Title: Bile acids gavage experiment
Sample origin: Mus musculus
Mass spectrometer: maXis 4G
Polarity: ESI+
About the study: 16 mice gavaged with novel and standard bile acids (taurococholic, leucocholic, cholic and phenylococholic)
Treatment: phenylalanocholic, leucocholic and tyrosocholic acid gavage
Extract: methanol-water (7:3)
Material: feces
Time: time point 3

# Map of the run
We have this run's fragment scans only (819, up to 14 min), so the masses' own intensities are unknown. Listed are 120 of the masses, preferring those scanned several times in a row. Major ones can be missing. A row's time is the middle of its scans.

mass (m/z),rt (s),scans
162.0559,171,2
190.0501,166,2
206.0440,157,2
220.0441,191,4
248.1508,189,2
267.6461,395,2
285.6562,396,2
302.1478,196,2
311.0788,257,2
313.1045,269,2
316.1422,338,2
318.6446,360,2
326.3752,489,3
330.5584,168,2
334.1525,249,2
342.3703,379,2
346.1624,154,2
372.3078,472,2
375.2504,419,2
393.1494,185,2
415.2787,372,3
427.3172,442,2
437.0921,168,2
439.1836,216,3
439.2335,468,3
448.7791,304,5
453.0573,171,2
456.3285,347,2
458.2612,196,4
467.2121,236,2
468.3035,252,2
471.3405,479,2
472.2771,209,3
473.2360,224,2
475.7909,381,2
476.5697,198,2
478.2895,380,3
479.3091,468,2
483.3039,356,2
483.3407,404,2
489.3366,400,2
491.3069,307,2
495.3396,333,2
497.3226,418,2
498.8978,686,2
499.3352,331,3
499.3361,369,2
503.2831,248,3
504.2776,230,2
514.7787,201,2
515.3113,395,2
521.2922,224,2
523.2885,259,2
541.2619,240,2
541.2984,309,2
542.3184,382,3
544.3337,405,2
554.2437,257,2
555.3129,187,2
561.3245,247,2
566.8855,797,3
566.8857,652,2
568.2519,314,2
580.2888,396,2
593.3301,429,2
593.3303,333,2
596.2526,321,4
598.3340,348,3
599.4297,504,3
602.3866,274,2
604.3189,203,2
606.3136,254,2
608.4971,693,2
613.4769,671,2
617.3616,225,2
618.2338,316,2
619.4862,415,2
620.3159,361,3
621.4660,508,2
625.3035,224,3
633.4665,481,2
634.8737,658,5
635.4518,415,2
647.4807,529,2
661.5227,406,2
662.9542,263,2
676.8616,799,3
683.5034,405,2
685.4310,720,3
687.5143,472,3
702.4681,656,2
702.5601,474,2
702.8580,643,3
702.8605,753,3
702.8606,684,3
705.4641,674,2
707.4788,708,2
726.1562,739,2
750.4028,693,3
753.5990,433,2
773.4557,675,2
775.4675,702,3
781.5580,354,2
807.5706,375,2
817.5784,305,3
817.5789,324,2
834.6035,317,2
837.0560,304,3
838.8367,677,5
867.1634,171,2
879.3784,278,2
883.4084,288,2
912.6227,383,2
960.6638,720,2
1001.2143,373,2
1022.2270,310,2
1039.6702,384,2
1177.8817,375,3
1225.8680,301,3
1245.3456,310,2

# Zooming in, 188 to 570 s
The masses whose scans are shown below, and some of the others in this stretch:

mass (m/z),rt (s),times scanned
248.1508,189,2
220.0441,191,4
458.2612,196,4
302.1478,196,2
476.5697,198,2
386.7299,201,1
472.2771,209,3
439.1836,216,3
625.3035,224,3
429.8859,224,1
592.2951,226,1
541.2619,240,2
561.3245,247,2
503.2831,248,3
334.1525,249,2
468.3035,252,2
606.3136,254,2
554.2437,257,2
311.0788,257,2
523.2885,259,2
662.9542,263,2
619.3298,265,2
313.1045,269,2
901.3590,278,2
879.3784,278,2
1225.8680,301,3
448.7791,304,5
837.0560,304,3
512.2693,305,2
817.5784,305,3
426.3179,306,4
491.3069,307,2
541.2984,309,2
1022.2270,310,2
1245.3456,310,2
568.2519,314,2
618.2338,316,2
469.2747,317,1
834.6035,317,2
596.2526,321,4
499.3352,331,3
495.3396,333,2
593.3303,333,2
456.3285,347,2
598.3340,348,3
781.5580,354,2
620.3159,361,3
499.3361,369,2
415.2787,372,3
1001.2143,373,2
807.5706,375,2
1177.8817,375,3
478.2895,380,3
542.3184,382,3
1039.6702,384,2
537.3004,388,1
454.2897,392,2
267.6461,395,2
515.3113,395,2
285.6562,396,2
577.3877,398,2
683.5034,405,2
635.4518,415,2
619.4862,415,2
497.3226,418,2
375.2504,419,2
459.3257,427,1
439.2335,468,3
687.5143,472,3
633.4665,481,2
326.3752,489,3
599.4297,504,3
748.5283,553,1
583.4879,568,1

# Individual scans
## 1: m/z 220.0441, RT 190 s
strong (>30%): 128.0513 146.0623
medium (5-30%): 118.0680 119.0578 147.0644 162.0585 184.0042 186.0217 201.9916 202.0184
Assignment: Formula candidates: C8H11FNO3S+ 0.96. Top candidate: [M+H]+ of C8H10FNO3S. If C8H11FNO3S+: assigned ions: 186.0217 C7H8NO3S+, 146.0623 C6H9FNO2+, 128.0513 C6H7FNO+.

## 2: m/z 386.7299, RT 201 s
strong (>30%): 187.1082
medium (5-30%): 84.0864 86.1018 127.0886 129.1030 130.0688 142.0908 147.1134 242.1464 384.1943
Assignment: No confident match or formula.

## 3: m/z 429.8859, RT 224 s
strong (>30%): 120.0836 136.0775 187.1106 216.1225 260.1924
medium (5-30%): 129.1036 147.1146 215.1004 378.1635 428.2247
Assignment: Small ions: 129.1036 C6H13N2O+.

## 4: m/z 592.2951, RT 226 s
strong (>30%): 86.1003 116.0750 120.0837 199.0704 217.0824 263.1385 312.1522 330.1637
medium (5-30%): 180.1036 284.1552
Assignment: Tentative composition C28H42N5O9+. Estimated probability 0.55.
Fragment ions: 180.1036 = C10H14NO2+; 217.0824 = C8H13N2O5+; 263.1385 = C14H19N2O3+; 284.1552 = C8H22N5O6+; 330.1637 = C9H24N5O8+

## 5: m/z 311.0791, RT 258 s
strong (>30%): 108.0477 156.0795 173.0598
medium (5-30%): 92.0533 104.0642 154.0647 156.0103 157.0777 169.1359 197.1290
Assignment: [M+H]+ of C12H14N4O4S, probably Sulfadimethoxine, COc1cc(NS(=O)(=O)c2ccc(N)cc2)nc(OC)n1. Estimated probability 0.78. Class: Benzene and substituted derivatives.
Fragment ions: 92.0533 = C3H10NS+; 108.0477 = C3H10NOS+; 156.0103 = C4H4N4OS+•
Ranked candidates for C12H14N4O4S [M+H]+: Sulfadimethoxine, COc1cc(NS(=O)(=O)c2ccc(N)cc2)nc(OC)n1 78%; sulphamoprine, COc1cc(OC)nc(NS(=O)(=O)c2ccc(N)cc2)n1 8%; Sulfadoxine, COc1ncnc(NS(=O)(=O)c2ccc(N)cc2)c1OC 8%; other 6%

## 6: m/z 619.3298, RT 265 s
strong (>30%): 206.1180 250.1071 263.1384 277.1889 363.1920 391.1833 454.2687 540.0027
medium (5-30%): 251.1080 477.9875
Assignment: Tentative composition C31H47N4O9+. This scan alone may not settle the call. Estimated probability 0.70.
Fragment ions: 206.1180 = C12H16NO2+; 250.1071 = C13H16NO4+; 263.1384 = C14H19N2O3+; 363.1920 = C19H27N2O5+; 391.1833 = C15H27N4O8+; 454.2687 = C26H36N3O4+ (C5H11NO5 lost)

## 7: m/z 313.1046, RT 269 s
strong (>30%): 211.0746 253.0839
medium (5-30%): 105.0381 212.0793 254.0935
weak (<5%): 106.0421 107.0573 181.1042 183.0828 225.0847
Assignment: Tentative composition C18H17O5+. This scan alone may not settle the call. Estimated probability 0.80.
Fragment ions: 211.0746 = C14H11O2+ (C4H6O3 lost)

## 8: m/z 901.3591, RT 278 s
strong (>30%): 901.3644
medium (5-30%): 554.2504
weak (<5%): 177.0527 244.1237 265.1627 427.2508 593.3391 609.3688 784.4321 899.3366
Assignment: Tentative composition C48H54N4NaO12+. Another ion of the same compound would help confirm this. Estimated probability 0.72.
Fragment ions: 177.0527 = C8H10NaO3+; 265.1627 = C11H22N4NaO2+; 901.3644 = precursor

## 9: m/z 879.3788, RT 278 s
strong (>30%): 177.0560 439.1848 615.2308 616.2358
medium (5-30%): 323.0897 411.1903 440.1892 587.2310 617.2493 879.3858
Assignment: C48H55N4O12+; most likely C48H54N4O12 as [M+H]+. No structure assigned. Estimated probability 0.72.
Fragment ions: 177.0560 = C10H9O3+; 879.3858 = precursor

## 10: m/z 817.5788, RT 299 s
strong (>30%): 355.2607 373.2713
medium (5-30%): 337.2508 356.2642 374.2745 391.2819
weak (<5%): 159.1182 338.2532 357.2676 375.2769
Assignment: The ion is C48H81O10+. This scan alone may not settle the call.

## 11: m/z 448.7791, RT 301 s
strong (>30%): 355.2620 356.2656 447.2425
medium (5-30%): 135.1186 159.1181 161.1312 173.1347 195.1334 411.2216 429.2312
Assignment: Small ions: 159.1181 C12H15+.

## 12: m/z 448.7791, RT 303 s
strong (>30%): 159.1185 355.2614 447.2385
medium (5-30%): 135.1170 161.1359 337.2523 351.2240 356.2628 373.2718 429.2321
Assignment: Small ions: 135.1170 C10H15+.

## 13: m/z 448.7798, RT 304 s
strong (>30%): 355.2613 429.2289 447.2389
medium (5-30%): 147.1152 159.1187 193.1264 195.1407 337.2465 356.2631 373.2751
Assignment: No annotation.

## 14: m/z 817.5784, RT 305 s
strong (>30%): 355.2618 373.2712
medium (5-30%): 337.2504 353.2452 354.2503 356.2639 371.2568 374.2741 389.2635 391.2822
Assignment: The ion is C48H81O10+. This scan alone may not settle the call.

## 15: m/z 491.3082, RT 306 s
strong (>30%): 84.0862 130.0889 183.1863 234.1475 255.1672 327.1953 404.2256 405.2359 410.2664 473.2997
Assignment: Tentative composition C27H43N2O6+. This scan alone may not settle the call. Estimated probability 0.76.
Fragment ions: 183.1863 = C11H23N2+; 234.1475 = C14H20NO2+; 327.1953 = C21H27O3+ (C6H16N2O3 lost); 405.2359 = C22H33N2O5+ (C5H10O lost); 473.2997 = C27H41N2O5+ (H2O lost)

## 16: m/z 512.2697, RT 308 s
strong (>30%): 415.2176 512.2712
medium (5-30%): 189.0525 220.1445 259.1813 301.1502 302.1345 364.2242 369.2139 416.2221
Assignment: C26H39N3NaO6+; most likely C26H39N3O6 as [M+Na]+. No structure assigned. Estimated probability 0.79.
Fragment ions: 189.0525 = C9H10NaO3+; 220.1445 = C12H18N3O+; 259.1813 = C16H23N2O+; 369.2139 = C20H30N2NaO3+ (C6H9NO3 lost); 512.2712 = precursor

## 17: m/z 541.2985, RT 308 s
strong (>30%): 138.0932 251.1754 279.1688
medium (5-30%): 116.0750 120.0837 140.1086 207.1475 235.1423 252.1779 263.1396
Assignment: C29H41N4O6+; most likely C29H40N4O6 as [M+H]+. No structure assigned. Estimated probability 0.71.
Fragment ions: 251.1754 = C14H23N2O2+; 263.1396 = C14H19N2O3+

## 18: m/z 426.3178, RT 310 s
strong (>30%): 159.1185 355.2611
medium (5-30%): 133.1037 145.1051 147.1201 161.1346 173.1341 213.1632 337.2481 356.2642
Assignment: The ion is C24H44NO5+. This scan alone may not settle the call. Some main peaks are unassigned, so the spectrum may be mixed.

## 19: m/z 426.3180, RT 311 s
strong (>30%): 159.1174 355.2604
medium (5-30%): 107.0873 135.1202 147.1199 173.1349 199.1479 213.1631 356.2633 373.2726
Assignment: The ion is C24H44NO5+. This scan alone may not settle the call.

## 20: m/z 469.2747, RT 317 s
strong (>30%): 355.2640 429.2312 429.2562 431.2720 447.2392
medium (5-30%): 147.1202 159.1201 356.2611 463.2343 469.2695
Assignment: Unknown.

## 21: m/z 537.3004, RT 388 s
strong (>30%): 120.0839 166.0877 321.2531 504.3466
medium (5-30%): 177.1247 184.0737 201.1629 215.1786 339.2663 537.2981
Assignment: Small ions: 166.0877 C9H12NO2+.

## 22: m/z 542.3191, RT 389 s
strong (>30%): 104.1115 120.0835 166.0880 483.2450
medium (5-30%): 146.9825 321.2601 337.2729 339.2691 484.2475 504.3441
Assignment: Tentative composition C28H49NO7P+. This scan alone may not settle the call. Some main peaks are unassigned, so the spectrum may be mixed.

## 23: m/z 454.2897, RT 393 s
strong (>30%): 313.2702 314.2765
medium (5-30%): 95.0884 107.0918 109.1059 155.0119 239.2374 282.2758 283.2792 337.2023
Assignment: The ion is C21H45NO7P+.

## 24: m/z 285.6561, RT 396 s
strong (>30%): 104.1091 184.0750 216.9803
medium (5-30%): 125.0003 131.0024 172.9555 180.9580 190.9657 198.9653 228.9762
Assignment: Likely inorganic or metal-containing ion. This scan alone may not settle the call. Estimated probability 0.77.

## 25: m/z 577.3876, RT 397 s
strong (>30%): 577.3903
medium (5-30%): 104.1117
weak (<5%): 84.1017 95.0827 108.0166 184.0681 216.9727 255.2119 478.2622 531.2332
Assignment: Unknown.

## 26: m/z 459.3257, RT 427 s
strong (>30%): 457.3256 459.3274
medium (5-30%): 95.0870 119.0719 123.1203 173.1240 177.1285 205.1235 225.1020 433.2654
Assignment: No confident match or formula.

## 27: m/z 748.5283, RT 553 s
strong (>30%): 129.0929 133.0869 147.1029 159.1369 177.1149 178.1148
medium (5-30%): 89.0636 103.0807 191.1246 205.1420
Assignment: Tentative composition C36H79NO12P+. This spectrum alone may not be enough to confirm it. Estimated probability 0.61.
Fragment ions: 133.0869 = C6H13O3+; 147.1029 = C7H15O3+; 177.1149 = C11H15NO+•

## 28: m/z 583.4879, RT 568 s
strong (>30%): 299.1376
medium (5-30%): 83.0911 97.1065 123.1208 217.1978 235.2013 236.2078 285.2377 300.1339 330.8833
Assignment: No annotation.

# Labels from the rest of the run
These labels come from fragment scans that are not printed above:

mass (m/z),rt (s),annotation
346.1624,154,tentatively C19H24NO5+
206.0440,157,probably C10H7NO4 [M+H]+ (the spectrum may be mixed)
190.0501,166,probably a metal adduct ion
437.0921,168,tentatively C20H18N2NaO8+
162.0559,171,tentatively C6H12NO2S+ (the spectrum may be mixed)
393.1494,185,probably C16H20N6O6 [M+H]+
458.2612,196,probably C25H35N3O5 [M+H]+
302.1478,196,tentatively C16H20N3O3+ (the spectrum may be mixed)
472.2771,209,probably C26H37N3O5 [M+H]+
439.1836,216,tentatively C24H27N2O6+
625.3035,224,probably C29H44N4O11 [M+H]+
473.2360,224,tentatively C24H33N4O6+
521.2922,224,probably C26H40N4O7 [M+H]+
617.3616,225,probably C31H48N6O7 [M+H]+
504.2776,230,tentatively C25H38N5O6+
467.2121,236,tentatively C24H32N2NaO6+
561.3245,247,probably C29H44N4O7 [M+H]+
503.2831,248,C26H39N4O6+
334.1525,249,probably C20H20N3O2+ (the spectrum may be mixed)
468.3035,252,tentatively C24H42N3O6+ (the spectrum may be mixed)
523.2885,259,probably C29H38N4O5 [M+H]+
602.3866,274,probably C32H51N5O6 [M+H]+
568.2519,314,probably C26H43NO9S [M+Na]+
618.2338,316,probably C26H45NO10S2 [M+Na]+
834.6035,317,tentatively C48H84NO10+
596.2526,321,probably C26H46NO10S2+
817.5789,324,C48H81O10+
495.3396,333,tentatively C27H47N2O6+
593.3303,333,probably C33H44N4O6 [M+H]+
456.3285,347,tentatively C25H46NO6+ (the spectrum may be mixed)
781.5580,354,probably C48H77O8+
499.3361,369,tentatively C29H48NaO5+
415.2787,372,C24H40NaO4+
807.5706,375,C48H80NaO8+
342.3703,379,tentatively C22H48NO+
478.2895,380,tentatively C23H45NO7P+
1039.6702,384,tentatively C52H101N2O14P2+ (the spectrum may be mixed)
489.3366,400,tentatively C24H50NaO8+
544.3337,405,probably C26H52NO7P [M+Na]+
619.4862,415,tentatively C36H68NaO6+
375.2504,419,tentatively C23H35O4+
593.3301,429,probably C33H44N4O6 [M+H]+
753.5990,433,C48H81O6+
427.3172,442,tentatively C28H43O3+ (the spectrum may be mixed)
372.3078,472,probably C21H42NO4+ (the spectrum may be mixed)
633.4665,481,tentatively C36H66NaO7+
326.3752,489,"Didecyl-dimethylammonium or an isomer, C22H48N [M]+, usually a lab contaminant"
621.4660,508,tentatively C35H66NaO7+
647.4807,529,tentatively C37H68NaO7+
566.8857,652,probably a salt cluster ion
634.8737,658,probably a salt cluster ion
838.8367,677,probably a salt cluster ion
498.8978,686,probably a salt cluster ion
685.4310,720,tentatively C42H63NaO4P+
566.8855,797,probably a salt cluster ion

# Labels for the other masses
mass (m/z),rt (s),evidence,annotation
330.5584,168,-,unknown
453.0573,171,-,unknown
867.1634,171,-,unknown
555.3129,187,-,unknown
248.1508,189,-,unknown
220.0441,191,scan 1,unknown
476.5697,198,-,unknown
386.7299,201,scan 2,unknown
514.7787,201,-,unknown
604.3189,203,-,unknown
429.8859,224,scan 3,unknown
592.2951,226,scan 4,tentatively C28H42N5O9+
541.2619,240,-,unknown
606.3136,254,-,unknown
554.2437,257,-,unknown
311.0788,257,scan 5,"likely Sulfadimethoxine, C12H14N4O4S [M+H]+, often an added standard"
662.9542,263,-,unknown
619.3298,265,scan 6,tentatively C31H47N4O9+
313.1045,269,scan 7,tentatively C18H17O5+
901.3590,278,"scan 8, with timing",probably [M+Na]+ of the molecule that gives 879.3784 (C48H54N4O12)
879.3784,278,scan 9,probably C48H54N4O12 [M+H]+
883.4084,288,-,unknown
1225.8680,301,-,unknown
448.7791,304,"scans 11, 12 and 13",unknown
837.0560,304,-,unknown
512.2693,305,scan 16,probably C26H39N3O6 [M+Na]+
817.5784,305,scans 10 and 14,probably C48H81O10+
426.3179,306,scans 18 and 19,probably C24H44NO5+ (the spectrum may be mixed)
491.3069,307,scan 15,tentatively C27H43N2O6+
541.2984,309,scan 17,probably C29H40N4O6 [M+H]+
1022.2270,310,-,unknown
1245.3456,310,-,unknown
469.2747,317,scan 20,unknown
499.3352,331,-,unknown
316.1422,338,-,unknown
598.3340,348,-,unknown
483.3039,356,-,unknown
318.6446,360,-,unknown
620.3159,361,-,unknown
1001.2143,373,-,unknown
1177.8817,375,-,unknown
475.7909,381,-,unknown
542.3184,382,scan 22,tentatively C28H49NO7P+ (the spectrum may be mixed)
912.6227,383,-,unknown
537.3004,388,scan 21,unknown
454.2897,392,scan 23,probably C21H45NO7P+
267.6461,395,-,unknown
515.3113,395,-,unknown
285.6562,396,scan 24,probably an inorganic or metal-containing ion
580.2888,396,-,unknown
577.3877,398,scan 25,unknown
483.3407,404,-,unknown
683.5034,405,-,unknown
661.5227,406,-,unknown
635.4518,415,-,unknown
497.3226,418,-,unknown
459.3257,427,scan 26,unknown
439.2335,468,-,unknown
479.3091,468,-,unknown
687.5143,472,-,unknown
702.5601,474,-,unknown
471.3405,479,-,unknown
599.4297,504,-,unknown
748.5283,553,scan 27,tentatively C36H79NO12P+
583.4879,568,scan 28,unknown
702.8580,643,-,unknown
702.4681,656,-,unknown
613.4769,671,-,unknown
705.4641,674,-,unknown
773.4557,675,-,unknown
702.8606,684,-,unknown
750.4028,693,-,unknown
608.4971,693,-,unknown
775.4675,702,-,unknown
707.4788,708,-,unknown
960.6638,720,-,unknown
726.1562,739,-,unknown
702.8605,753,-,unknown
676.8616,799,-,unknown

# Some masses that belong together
- At 278 s, 2 masses probably come from one molecule, C48H54N4O12: 879.3784 [M+H]+ and 901.3590 [M+Na]+.